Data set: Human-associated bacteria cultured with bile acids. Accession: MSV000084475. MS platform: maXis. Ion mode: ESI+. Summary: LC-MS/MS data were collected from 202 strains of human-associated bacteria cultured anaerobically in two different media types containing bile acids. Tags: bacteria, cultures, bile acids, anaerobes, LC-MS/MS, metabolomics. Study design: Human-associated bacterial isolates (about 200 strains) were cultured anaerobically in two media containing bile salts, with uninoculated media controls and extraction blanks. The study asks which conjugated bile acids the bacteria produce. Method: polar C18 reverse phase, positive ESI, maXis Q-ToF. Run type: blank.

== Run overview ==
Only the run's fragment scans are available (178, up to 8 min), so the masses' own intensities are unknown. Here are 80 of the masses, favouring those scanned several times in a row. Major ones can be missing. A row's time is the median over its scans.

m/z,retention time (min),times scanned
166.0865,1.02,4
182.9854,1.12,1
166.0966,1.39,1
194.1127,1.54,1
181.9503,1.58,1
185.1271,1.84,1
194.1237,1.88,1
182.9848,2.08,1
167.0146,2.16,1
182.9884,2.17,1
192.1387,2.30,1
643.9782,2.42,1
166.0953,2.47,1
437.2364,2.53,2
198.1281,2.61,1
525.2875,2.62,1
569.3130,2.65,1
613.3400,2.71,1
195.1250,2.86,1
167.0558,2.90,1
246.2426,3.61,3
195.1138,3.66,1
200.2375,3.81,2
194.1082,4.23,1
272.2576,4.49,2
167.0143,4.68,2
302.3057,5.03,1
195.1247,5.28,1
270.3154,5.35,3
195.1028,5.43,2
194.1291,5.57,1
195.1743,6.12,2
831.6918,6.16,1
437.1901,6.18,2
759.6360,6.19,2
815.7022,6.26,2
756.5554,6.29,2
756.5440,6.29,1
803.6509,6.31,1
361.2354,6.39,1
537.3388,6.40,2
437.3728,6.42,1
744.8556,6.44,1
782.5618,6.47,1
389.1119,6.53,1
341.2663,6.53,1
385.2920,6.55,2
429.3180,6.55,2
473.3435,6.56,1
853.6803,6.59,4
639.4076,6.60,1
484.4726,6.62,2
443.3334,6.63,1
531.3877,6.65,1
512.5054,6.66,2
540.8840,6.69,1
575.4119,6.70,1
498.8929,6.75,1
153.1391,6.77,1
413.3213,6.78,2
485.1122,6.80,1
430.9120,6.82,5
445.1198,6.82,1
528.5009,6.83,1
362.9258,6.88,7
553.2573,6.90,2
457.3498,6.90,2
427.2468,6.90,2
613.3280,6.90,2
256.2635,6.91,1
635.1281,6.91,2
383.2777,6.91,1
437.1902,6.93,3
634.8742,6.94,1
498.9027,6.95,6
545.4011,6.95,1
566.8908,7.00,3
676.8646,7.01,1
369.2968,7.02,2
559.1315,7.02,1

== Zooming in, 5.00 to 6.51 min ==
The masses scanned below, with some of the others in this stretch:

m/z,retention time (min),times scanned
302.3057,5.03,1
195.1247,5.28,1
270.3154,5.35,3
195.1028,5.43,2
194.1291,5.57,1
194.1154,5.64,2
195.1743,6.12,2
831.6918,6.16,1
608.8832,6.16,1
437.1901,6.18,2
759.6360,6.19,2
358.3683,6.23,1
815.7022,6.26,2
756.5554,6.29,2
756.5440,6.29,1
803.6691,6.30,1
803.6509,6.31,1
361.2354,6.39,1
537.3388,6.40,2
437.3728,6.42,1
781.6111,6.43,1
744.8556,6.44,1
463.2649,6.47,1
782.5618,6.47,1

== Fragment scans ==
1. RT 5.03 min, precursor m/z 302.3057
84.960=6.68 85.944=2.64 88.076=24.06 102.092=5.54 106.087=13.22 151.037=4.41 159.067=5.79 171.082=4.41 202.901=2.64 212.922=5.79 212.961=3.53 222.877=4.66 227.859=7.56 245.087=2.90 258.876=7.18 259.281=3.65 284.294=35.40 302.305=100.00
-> Composition C18H40NO2+; not identified further. Estimated probability 1.00.
Peak assignments: m/z 302.305 C18H40NO2+ (precursor); m/z 284.294 C18H38NO+ loss of H2O; m/z 106.087 C4H12NO2+; m/z 102.092 C5H12NO+; m/z 88.076 C4H10NO+

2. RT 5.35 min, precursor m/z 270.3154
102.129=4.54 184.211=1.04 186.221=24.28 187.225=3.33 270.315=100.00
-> Composition C18H40N+; not identified further. This scan alone may not settle the call. Estimated probability 0.97.
Peak assignments: m/z 270.315 C18H40N+ (precursor); m/z 186.221 C12H28N+ loss of C6H12; m/z 102.129 C6H16N+

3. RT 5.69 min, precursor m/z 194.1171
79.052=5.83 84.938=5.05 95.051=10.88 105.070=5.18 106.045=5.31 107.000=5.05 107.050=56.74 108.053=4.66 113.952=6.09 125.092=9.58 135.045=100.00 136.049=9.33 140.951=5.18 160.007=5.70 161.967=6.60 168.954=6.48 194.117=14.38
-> Composition C11H16NO2+; not identified further. This scan alone may not settle the call. Estimated probability 0.98.
Peak assignments: m/z 194.117 C11H16NO2+ (precursor); m/z 135.045 C8H7O2+ loss of C3H9N; m/z 107.050 C7H7O+ loss of C4H9NO; m/z 105.070 C8H9+ loss of C3H7NO2
Candidates for C11H16NO2 [M]+, with the chance of each: 0.24 (4-carboxyphenyl)methyl-trimethylazanium, C[N+](C)(C)Cc1ccc(C(=O)O)cc1; 0.76 not listed

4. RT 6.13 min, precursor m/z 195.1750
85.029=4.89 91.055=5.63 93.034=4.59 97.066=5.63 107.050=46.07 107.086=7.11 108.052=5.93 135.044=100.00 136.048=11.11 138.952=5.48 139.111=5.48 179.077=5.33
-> Ion C13H23O+, likely [M+H]+ of C13H22O; structure open. Much of the strong signal is not assigned to this ion.

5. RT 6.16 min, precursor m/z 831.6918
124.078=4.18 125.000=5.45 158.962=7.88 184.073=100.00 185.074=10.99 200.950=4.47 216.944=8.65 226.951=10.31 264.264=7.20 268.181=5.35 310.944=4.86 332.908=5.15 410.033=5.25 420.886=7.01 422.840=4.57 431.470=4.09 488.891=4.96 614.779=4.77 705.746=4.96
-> Tentative composition C47H96N2O7P+. Estimated probability 0.57.
Peak assignments: m/z 184.073 C5H15NO4P+; m/z 125.000 C2H6O4P+

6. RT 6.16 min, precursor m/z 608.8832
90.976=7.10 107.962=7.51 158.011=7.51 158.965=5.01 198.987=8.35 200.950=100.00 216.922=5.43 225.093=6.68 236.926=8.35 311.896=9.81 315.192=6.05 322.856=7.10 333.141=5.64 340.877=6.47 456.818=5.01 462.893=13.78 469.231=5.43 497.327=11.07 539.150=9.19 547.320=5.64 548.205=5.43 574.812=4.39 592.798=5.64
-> Likely inorganic or metal-containing ion. Estimated probability 0.65.

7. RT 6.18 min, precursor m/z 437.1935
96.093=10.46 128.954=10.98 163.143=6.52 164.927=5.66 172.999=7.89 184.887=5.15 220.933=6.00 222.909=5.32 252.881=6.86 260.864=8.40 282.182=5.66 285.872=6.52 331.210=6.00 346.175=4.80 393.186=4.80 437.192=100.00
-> Tentative composition C24H30NaO6+. This scan alone may not settle the call.

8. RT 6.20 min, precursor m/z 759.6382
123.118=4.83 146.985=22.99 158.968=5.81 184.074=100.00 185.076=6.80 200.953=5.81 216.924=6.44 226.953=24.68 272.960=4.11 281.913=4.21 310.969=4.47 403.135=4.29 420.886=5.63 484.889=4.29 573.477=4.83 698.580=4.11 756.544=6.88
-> Ion C43H88N2O6P+, likely [M+H]+ of C43H87N2O6P; structure open. Estimated probability 0.92.
Peak assignments: m/z 573.477 C32H66N2O4P+; m/z 184.074 C5H15NO4P+; m/z 146.985 C4H4O4P+

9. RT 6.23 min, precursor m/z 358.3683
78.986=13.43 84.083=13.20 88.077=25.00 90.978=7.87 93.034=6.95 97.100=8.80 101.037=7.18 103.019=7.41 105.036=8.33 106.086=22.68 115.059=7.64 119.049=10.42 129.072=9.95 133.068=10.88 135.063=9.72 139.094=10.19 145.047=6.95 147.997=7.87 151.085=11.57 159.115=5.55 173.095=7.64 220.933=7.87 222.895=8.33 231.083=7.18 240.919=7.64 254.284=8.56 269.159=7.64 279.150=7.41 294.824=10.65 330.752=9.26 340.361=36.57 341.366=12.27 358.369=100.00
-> Tentative composition C22H48NO2+.

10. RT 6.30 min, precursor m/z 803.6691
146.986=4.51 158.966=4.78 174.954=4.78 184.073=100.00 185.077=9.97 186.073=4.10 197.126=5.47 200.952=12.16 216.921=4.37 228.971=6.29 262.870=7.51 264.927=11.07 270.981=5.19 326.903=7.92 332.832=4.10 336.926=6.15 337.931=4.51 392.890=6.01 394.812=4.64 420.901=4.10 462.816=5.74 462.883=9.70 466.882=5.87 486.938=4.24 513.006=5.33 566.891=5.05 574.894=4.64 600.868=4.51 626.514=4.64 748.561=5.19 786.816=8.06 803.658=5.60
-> Tentative composition C45H92N2O7P+. This scan alone may not settle the call. Estimated probability 0.72.
Peak assignments: m/z 803.658 C45H92N2O7P+ (precursor); m/z 626.514 C33H73NO7P+; m/z 184.073 C5H15NO4P+

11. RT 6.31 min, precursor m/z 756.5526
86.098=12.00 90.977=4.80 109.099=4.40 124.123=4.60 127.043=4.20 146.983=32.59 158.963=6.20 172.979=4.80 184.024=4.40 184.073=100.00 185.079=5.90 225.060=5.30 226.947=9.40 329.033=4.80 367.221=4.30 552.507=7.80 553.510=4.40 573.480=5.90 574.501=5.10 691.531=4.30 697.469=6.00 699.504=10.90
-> Probably PC 34:3, C42H78NO8P, as [M+H]+. Estimated probability 0.82.
Peak assignments: m/z 184.073 C5H15NO4P+; m/z 184.024 C7H6NO5+

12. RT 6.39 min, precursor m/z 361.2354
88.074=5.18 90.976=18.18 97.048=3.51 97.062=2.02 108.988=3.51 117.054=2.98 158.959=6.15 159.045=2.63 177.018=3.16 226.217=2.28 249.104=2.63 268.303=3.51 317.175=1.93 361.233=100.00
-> Tentative composition C20H34NaO4+. This scan alone may not settle the call.

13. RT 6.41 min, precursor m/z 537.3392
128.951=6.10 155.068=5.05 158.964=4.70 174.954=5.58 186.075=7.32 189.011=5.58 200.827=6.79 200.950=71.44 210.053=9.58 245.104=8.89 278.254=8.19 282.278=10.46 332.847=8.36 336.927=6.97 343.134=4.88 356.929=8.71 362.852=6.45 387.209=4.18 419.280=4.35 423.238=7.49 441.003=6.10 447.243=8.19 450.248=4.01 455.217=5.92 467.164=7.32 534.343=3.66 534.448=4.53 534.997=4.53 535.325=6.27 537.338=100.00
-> Tentative composition C28H50NaO8+. This scan alone may not settle the call.

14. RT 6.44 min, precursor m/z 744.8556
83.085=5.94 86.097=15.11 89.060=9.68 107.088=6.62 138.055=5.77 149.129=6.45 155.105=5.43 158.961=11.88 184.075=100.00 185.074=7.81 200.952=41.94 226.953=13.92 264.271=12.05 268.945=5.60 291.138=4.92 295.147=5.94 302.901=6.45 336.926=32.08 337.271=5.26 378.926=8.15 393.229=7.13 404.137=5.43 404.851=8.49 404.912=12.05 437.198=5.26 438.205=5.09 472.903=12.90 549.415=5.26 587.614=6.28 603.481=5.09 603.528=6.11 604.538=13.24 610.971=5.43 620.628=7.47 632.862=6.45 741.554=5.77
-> Small ions: 138.055 C7H8NO2+, 89.060 C4H9O2+, 86.097 C5H12N+.

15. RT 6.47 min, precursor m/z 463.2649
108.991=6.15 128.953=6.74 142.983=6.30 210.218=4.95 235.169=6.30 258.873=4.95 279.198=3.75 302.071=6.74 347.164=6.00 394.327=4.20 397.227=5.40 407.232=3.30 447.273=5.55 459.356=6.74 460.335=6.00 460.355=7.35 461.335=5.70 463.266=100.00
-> Tentative composition C24H40NaO7+. This scan alone may not settle the call.

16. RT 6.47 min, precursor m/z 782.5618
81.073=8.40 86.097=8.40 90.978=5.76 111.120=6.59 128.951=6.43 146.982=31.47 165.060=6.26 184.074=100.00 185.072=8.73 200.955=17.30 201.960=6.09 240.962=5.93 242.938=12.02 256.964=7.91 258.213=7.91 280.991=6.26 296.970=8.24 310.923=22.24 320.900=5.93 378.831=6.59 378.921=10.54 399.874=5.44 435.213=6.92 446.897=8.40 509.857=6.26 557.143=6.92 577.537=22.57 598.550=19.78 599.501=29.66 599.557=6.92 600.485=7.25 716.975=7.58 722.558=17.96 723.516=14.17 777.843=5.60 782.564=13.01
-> Small ions: 86.097 C5H12N+. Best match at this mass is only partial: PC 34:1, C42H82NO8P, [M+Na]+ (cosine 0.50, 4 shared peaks).

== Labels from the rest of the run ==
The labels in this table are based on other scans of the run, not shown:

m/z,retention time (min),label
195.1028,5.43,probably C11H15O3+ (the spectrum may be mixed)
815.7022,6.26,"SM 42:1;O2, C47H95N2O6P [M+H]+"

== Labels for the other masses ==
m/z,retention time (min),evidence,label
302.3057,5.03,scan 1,C18H40NO2+
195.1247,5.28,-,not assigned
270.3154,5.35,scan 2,probably C18H40N+
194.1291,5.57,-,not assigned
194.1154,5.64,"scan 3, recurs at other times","probably C11H16NO2+ (perhaps background, or a peak's tail)"
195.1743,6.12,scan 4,probably C13H22O [M+H]+ (the spectrum may be mixed)
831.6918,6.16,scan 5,tentatively C47H96N2O7P+
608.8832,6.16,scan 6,probably an inorganic or metal-containing ion
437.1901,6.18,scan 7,tentatively C24H30NaO6+
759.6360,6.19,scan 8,probably C43H87N2O6P [M+H]+
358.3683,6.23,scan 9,tentatively C22H48NO2+
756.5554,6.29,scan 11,"likely PC 34:3, C42H78NO8P [M+H]+"
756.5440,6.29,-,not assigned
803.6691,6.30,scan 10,tentatively C45H92N2O7P+
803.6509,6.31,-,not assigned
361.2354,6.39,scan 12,tentatively C20H34NaO4+
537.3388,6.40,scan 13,tentatively C28H50NaO8+
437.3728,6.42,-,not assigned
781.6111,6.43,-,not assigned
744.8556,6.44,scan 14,not assigned
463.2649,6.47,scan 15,tentatively C24H40NaO7+
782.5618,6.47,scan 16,not assigned